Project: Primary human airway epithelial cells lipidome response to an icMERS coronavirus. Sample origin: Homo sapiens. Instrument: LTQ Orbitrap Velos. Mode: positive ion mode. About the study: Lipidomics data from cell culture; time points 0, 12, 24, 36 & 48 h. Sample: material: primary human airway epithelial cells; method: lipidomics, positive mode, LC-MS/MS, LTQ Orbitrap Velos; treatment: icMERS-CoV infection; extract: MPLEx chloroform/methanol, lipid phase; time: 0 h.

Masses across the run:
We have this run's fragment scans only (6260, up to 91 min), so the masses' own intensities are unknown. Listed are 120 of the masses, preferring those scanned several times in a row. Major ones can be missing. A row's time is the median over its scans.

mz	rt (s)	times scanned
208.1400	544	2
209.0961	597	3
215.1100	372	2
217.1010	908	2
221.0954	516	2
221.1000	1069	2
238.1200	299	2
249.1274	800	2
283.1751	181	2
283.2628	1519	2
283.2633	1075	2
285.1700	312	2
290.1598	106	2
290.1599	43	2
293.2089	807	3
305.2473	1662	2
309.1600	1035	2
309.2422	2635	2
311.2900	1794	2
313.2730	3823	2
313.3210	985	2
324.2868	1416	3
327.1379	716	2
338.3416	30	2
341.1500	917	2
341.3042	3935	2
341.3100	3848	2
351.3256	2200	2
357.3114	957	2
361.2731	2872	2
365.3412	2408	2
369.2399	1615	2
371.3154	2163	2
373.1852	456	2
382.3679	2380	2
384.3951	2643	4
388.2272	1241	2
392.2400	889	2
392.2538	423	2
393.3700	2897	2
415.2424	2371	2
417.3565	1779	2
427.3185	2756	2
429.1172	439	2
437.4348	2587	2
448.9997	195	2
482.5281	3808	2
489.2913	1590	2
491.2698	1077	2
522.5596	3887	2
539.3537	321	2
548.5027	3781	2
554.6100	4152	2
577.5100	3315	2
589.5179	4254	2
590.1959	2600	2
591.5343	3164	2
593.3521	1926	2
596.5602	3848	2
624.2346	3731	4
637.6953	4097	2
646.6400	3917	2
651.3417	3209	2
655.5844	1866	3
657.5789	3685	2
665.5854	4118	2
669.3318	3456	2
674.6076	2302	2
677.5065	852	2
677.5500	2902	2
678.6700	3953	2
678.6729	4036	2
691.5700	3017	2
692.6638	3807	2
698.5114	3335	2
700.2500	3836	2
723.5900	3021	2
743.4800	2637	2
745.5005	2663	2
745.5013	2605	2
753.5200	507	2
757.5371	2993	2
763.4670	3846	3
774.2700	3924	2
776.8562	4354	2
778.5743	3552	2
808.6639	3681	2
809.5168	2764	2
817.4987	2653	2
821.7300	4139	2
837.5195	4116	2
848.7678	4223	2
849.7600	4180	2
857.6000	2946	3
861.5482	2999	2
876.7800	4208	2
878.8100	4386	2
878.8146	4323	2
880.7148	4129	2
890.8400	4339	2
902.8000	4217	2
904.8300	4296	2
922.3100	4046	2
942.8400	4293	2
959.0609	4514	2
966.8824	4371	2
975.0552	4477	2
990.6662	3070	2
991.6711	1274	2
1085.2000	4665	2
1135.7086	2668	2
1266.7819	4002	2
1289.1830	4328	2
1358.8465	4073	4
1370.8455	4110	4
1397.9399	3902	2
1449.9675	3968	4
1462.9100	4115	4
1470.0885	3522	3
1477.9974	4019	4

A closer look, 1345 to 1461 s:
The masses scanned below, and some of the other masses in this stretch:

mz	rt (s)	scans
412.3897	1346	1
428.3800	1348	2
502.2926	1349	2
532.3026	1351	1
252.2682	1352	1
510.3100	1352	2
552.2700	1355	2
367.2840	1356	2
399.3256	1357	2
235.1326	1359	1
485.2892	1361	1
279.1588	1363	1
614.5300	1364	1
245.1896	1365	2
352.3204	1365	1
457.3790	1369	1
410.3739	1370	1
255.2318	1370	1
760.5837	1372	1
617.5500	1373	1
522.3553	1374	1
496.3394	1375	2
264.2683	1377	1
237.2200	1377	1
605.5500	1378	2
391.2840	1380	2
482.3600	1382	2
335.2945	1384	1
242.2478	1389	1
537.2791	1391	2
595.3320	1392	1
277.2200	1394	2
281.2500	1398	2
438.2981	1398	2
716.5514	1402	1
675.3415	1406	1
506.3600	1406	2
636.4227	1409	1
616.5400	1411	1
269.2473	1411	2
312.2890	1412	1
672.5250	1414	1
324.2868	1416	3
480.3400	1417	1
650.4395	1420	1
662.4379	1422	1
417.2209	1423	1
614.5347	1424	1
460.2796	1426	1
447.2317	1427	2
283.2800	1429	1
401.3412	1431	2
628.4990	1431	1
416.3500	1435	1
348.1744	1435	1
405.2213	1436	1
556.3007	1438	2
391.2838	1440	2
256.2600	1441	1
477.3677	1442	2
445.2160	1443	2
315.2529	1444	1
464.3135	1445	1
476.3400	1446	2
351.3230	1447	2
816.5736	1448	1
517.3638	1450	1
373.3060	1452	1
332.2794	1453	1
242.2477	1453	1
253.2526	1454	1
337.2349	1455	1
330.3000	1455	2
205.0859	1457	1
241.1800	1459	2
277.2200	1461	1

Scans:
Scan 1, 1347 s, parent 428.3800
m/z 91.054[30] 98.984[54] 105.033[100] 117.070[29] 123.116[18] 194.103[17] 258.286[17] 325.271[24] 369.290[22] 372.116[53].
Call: Fragments with one fitting formula: 123.116 C9H15+, 117.070 C9H9+, 91.054 C7H7+. Often a marker: 91.054 (benzyl or tropylium); isomers are possible. No confident formula. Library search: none.

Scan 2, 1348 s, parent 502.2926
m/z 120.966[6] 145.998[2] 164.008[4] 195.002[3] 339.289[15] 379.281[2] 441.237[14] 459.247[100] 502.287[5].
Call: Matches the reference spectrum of LPE 18:1: C23H46NO7P, ion [M+Na]+. Double-bond position and branching are not determined.
Assigned peaks:
502.287: precursor
459.247: C21H41NaO7P+
441.237: C21H39NaO6P+
379.281: C21H40NaO4+
195.002: C3H9NaO6P+
164.008: C2H8NNaO4P+
145.998: C2H6NNaO3P+

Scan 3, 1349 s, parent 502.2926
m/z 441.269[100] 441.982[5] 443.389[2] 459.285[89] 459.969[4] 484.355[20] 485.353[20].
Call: Composition C23H46NNaO7P+; not identified further. A better scan would help confirm this.

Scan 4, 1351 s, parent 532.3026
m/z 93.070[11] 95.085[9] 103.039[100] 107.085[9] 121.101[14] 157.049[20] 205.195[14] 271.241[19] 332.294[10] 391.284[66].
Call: Tentative composition C26H47NO8P+. Estimated probability 0.83.
Assigned peaks:
391.284: C24H39O4+
332.294: C22H38NO+
271.241: C20H31+
205.195: C15H25+
157.049: C7H9O4+
121.101: C9H13+
107.085: C8H11+
103.039: C4H7O3+
95.085: C7H11+
93.070: C7H9+

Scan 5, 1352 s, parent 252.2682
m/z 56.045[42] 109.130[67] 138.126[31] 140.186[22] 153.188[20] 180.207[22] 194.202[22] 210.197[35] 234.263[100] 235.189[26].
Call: Tentative composition C17H34N+. Some main peaks are unassigned, so the spectrum may be mixed.

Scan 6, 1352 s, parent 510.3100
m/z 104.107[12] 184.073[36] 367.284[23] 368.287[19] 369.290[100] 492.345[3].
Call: Precursor loses C2H8NO4P to 369.290. Fragments with one fitting formula: 104.107 C5H14NO+. No confident formula. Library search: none.

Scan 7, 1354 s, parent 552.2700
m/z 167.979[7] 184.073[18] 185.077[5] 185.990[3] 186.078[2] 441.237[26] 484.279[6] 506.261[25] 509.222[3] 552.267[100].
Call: Ranked ion formulas (unconfirmed): C30H38N3O7+, score 0.35. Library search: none.

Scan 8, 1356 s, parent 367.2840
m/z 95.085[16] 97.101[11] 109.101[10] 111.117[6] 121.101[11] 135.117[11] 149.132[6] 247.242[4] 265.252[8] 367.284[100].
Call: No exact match. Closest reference: MG 18:1 ([M+H-H2O]+ 339.2894), shifted by +27.9949 (+CO). That gives C22H39O4+. Treat the relationship as a lead only.
Assigned peaks:
367.284: precursor
265.252: C18H33O+
247.242: C18H31+
149.132: C11H17+
135.117: C10H15+
121.101: C9H13+
111.117: C8H15+
109.101: C8H13+
97.101: C7H13+
95.085: C7H11+

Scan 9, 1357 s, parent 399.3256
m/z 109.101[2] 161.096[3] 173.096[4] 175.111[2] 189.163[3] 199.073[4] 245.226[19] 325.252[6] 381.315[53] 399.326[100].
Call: Composition C27H43O2+; not identified further. Estimated probability 1.00. Likely class: Steroids and steroid derivatives.
Assigned peaks:
399.326: precursor
381.315: C27H41O+
325.252: C23H33O+
245.226: C18H29+
189.163: C14H21+
175.111: C12H15O+
173.096: C12H13O+
161.096: C11H13O+
109.101: C8H13+

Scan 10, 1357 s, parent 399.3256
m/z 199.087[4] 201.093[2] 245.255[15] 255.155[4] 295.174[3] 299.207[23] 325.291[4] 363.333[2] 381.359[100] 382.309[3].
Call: Composition C27H43O2+; not identified further. A better scan would help confirm this. Some main peaks are unassigned, so the spectrum may be mixed.

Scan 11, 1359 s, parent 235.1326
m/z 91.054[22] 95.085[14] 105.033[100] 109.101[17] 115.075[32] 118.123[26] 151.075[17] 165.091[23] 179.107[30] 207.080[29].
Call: Ion C14H19O3+, likely [M+H]+ of C14H18O3; structure open. Estimated probability 0.93.
Structure candidates for C14H18O3 [M+H]+, most likely first:
O=C(O)C(O)(c1ccccc1)C1CCCCC1: 11%
none of these: 89%
Assigned peaks:
179.107: C11H15O2+
165.091: C10H13O2+
151.075: C9H11O2+
115.075: C6H11O2+
109.101: C8H13+
105.033: C7H5O+
95.085: C7H11+
91.054: C7H7+

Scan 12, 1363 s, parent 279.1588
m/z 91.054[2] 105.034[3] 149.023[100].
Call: Ion C16H23O4+, likely [M+H]+ of C16H22O4; structure open. Estimated probability 0.99. Likely class: Benzene and substituted derivatives.
Assigned peaks:
149.023: C8H5O3+

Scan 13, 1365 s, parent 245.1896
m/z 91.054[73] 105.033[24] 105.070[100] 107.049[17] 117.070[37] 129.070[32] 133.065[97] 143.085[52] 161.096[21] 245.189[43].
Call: Composition C17H25O+; not identified further. Estimated probability 1.00.
Assigned peaks:
245.189: precursor
161.096: C11H13O+
143.085: C11H11+
133.065: C9H9O+
129.070: C10H9+
117.070: C9H9+
107.049: C7H7O+
105.070: C8H9+
105.033: C7H5O+
91.054: C7H7+

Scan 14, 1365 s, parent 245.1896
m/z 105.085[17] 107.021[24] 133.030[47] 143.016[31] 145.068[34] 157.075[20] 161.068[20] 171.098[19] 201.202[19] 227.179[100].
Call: Tentative composition C17H25O+. Some main peaks are unassigned, so the spectrum may be mixed.

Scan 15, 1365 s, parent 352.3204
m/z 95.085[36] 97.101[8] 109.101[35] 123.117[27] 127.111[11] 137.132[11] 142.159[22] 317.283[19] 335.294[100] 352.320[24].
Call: Composition C22H42NO2+; not identified further. Estimated probability 0.99.
Assigned peaks:
352.320: precursor
335.294: C22H39O2+
317.283: C22H37O+
142.159: C9H20N+
137.132: C10H17+
127.111: C8H15O+
123.117: C9H15+
109.101: C8H13+
97.101: C7H13+
95.085: C7H11+

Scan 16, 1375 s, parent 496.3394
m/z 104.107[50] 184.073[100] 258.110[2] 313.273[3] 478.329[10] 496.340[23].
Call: lysophosphatidylcholine; LPC 16:0; C24H50NO7P; [M+H]+. The spectrum gives chain length, not branching or attachment site.
Assigned peaks:
496.340: precursor
478.329: C24H49NO6P+
184.073: C5H15NO4P+
104.107: C5H14NO+

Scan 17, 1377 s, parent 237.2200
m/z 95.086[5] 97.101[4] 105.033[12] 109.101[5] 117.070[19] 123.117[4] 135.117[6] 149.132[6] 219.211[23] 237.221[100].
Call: Composition C16H29O+; not identified further. Estimated probability 1.00.
Assigned peaks:
237.221: precursor
219.211: C16H27+
149.132: C11H17+
135.117: C10H15+
123.117: C9H15+
109.101: C8H13+
97.101: C7H13+
95.086: C7H11+

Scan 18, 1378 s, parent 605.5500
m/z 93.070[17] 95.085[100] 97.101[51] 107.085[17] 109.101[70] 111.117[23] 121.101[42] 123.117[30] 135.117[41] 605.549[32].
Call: Composition C39H73O4+; not identified further. Estimated probability 1.00. Likely class: Glycerolipids.
Assigned peaks:
605.549: precursor
135.117: C10H15+
123.117: C9H15+
121.101: C9H13+
111.117: C8H15+
109.101: C8H13+
107.085: C8H11+
97.101: C7H13+
95.085: C7H11+
93.070: C7H9+

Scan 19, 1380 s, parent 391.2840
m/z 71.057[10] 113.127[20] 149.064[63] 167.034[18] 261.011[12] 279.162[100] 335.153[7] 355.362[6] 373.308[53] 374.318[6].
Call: Ion C24H39O4+, likely [M+H]+ of C24H38O4; structure open. Some main peaks are unassigned, so the spectrum may be mixed.

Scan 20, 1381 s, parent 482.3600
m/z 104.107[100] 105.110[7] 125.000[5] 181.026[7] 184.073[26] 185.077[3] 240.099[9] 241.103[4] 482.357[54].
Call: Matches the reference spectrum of LPC O-16:0: C24H52NO6P, ion [M+H]+. Compound class: ether lysophosphatidylcholine.
Assigned peaks:
482.357: precursor
240.099: C8H19NO5P+
184.073: C5H15NO4P+
181.026: C5H10O5P+
125.000: C2H6O4P+
104.107: C5H14NO+

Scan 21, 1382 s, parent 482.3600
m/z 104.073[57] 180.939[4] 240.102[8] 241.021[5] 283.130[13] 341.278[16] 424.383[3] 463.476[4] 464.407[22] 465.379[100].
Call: Composition C24H53NO6P+; not identified further. A better scan would help confirm this. Some main peaks are unassigned, so the spectrum may be mixed.

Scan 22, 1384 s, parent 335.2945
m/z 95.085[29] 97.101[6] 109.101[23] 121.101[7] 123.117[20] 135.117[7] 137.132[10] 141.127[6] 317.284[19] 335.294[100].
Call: Ion C22H39O2+, likely [M+H]+ of C22H38O2; structure open. Estimated probability 0.84. Likely class: Fatty Acyls.
Assigned peaks:
335.294: precursor
317.284: C22H37O+
141.127: C9H17O+
137.132: C10H17+
135.117: C10H15+
123.117: C9H15+
121.101: C9H13+
109.101: C8H13+
97.101: C7H13+
95.085: C7H11+

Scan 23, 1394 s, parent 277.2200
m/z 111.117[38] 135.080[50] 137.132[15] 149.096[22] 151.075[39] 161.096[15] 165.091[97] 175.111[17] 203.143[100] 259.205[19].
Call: No confident formula. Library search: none.

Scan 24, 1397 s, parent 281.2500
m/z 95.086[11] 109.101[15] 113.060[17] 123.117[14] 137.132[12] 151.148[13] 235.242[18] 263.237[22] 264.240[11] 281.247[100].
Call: Tentative composition C18H33O2+. Estimated probability 0.80.
Assigned peaks:
281.247: precursor
263.237: C18H31O+
235.242: C17H31+
151.148: C11H19+
137.132: C10H17+
123.117: C9H15+
113.060: C6H9O2+
109.101: C8H13+
95.086: C7H11+

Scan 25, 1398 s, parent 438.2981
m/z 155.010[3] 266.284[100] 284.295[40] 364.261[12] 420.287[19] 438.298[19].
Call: [M+H]+ of LPE O-16:1, C21H44NO6P; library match, given at the level the spectrum supports. Class: ether lysophosphatidylethanolamine.
Assigned peaks:
438.298: precursor
420.287: C21H43NO5P+
364.261: C18H39NO4P+
284.295: C18H38NO+
266.284: C18H36N+
155.010: C3H8O5P+

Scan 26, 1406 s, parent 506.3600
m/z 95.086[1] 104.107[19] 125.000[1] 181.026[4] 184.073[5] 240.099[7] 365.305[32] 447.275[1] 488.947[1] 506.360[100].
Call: Ion C26H53NO6P+, likely [M+H]+ of C26H52NO6P; structure open. Estimated probability 0.96.
Assigned peaks:
506.360: precursor
365.305: C23H41O3+
240.099: C8H19NO5P+
184.073: C5H15NO4P+
181.026: C5H10O5P+
104.107: C5H14NO+

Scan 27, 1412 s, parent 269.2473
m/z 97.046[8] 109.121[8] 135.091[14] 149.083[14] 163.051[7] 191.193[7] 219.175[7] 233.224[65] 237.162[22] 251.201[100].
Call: Tentative composition C17H33O2+. Some main peaks are unassigned, so the spectrum may be mixed.

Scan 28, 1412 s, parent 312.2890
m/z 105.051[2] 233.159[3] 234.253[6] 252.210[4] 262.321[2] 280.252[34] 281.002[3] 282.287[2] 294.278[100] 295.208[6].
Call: Composition C19H38NO2+; not identified further. Estimated probability 0.95.
Assigned peaks:
294.278: C19H36NO+

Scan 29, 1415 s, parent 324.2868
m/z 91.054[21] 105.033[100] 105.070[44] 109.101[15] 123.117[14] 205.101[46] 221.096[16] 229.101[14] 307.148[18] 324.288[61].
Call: Fragments with one fitting formula: 123.117 C9H15+, 109.101 C8H13+, 105.070 C8H9+, 91.054 C7H7+. Often a marker: 91.054 (benzyl or tropylium); isomers are possible. No confident formula. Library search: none.

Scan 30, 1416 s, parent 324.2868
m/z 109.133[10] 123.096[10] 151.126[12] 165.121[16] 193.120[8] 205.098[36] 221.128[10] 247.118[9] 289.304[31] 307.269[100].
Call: Tentative composition C20H38NO2+. A better scan would help confirm this. Some main peaks are unassigned, so the spectrum may be mixed.

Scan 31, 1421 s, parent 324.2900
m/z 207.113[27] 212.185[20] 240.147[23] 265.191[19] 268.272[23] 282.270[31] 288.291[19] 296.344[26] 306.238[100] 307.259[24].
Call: Tentative composition C20H38NO2+. Some main peaks are unassigned, so the spectrum may be mixed.

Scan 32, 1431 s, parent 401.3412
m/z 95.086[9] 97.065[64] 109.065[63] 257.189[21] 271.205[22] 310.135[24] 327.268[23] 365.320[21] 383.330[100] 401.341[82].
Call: Composition C27H45O2+; not identified further. Estimated probability 1.00. Likely class: Steroids and steroid derivatives.
Assigned peaks:
401.341: precursor
383.330: C27H43O+
365.320: C27H41+
327.268: C23H35O+
271.205: C19H27O+
257.189: C18H25O+
109.065: C7H9O+
97.065: C6H9O+
95.086: C7H11+

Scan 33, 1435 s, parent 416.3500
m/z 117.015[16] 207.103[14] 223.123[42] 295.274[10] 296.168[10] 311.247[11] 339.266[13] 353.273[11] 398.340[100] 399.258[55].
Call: Tentative composition C27H46NO2+.

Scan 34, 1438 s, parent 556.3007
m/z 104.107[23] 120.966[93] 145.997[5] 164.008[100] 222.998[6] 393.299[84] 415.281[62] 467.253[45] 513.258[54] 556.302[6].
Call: Tentative composition C26H48NNaO8P+.
Assigned peaks:
556.302: precursor
513.258: C24H43NaO8P+
415.281: C24H40NaO4+
222.998: C4H9NaO7P+
164.008: C2H8NNaO4P+
145.997: C2H6NNaO3P+
104.107: C5H14NO+

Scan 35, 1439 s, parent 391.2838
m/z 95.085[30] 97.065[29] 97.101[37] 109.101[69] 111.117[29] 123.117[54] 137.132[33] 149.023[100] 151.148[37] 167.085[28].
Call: Tentative composition C24H39O4+. Estimated probability 0.65.
Assigned peaks:
167.085: C13H11+
151.148: C11H19+
149.023: C8H5O3+
137.132: C10H17+
123.117: C9H15+
111.117: C8H15+
109.101: C8H13+
97.101: C7H13+
97.065: C6H9O+
95.085: C7H11+

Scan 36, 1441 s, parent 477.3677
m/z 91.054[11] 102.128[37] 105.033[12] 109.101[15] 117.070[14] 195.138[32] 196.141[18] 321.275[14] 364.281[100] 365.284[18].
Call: Fragments with one fitting formula: 117.070 C9H9+, 109.101 C8H13+, 102.128 C6H16N+, 91.054 C7H7+. No confident formula. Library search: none.

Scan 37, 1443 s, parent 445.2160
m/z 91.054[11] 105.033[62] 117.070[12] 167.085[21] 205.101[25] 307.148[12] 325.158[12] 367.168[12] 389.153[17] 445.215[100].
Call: Precursor loses C4H8 to 389.153, C6H6 to 367.168. Fragments with one fitting formula: 117.070 C9H9+, 91.054 C7H7+. Often a marker: 91.054 (benzyl or tropylium); isomers are possible. Ranked ion formulas (unconfirmed): C32H29O2+, score 0.13. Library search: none.

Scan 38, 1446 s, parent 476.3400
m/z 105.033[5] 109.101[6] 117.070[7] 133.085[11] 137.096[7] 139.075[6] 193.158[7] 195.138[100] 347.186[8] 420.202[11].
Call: Fragments with one fitting formula: 117.070 C9H9+, 109.101 C8H13+. Ranked ion formulas (unconfirmed): C25H50NO5S+, score 0.44. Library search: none.

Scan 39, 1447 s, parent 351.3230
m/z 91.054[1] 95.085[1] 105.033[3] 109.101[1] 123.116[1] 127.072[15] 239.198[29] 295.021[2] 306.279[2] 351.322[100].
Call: Ion C19H39N6+, likely [M+H]+ of C19H38N6; structure open. Estimated probability 0.81.
Structure candidates for C19H38N6 [M+H]+, most likely first:
CC(C)(C)CC(C)(C)Nc1nc(N)nc(NC(C)(C)CC(C)(C)C)n1 (in silico): 16%
2-N,4-N-bis(2-ethylhexyl)-1,3,5-triazine-2,4,6-triamine, CCCCC(CC)CNc1nc(N)nc(NCC(CC)CCCC)n1: 3%
none of these: 81%
Assigned peaks:
351.322: precursor
239.198: C11H23N6+
109.101: C8H13+

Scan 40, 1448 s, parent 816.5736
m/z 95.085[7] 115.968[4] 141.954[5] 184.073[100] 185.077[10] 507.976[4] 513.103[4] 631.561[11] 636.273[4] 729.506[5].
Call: [M+H]+ of PS 38:2, C44H82NO10P. Estimated probability 0.91.
Assigned peaks:
729.506: C40H74O9P+
184.073: C5H15NO4P+
95.085: C7H11+

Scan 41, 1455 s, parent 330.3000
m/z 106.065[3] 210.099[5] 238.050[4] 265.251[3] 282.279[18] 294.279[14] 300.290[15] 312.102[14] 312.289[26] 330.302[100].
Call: Ion C19H40NO3+, likely [M+H]+ of C19H39NO3; structure open. Estimated probability 0.75.
Assigned peaks:
330.302: precursor
312.289: C19H38NO2+
300.290: C18H38NO2+
294.279: C19H36NO+
282.279: C18H36NO+
265.251: C18H33O+
106.065: C7H8N+

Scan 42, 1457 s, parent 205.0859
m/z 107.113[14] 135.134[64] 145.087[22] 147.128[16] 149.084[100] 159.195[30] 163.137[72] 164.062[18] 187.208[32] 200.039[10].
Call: Tentative composition C12H13O3+. A better scan would help confirm this. Some main peaks are unassigned, so the spectrum may be mixed.

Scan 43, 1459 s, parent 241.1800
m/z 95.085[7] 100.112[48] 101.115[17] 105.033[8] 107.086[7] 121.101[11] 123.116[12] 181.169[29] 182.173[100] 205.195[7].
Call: Tentative composition C14H25O3+. This spectrum alone may not be enough to confirm it.

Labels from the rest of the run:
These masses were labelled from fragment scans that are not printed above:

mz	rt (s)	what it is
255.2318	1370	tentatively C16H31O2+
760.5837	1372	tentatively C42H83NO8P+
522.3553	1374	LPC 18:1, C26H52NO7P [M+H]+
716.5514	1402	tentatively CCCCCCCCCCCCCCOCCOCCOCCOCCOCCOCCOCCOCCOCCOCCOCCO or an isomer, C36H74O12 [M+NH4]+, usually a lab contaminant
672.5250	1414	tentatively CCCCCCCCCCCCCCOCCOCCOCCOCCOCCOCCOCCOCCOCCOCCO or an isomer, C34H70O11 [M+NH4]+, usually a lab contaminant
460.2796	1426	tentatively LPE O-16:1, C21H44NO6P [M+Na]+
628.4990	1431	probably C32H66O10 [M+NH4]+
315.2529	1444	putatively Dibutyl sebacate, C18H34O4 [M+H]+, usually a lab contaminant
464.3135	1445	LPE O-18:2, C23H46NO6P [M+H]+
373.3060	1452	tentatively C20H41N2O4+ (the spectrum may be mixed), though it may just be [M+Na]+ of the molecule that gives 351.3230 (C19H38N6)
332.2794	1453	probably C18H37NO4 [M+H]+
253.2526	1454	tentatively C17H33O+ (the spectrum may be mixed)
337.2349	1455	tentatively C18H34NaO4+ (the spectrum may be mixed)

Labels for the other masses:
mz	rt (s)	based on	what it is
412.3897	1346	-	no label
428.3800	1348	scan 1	no label
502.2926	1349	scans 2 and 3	putatively LPE 18:1, C23H46NO7P [M+Na]+
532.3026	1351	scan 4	tentatively C26H47NO8P+
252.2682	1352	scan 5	tentatively C17H34N+ (the spectrum may be mixed)
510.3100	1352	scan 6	no label
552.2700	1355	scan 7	no label
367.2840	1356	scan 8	C22H39O4+
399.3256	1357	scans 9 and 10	C27H43O2+
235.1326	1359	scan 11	probably C14H18O3 [M+H]+
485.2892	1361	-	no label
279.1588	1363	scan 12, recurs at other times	probably C16H22O4 [M+H]+ (perhaps background, or a peak's tail)
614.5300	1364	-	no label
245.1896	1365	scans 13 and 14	C17H25O+
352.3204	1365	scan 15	C22H42NO2+
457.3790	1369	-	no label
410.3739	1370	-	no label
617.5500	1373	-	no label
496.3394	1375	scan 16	LPC 16:0, C24H50NO7P [M+H]+
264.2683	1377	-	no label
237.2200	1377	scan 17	C16H29O+
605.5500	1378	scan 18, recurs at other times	C39H73O4+ (perhaps background, or a peak's tail)
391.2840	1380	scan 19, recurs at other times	probably C24H38O4 [M+H]+ (the spectrum may be mixed) (perhaps background, or a peak's tail)
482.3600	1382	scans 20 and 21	putatively LPC O-16:0, C24H52NO6P [M+H]+
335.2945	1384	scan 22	probably C22H38O2 [M+H]+
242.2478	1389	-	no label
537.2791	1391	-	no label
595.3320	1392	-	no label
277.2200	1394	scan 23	no label
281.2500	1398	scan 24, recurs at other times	tentatively C18H33O2+ (perhaps background, or a peak's tail)
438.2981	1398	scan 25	putatively LPE O-16:1, C21H44NO6P [M+H]+
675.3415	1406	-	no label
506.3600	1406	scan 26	probably C26H52NO6P [M+H]+
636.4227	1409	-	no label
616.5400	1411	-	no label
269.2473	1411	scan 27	tentatively C17H33O2+ (the spectrum may be mixed)
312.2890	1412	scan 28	C19H38NO2+
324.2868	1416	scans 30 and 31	tentatively C20H38NO2+ (the spectrum may be mixed)
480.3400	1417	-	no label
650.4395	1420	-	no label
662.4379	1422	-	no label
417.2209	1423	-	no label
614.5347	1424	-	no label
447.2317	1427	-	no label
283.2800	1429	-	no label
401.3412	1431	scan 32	C27H45O2+
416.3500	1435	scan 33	tentatively C27H46NO2+
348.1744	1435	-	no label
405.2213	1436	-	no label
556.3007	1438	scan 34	tentatively C26H48NNaO8P+
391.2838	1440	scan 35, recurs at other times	tentatively C24H39O4+ (perhaps background, or a peak's tail)
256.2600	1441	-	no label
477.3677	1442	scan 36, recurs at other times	no label (perhaps background, or a peak's tail)
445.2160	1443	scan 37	no label
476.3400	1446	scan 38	no label
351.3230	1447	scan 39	probably C19H38N6 [M+H]+
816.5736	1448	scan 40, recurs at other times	PS 38:2, C44H82NO10P [M+H]+ (perhaps background, or a peak's tail)
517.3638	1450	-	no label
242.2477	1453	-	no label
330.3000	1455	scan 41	probably C19H39NO3 [M+H]+
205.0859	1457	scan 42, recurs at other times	tentatively C12H13O3+ (the spectrum may be mixed) (perhaps background, or a peak's tail)
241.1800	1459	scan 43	tentatively C14H25O3+
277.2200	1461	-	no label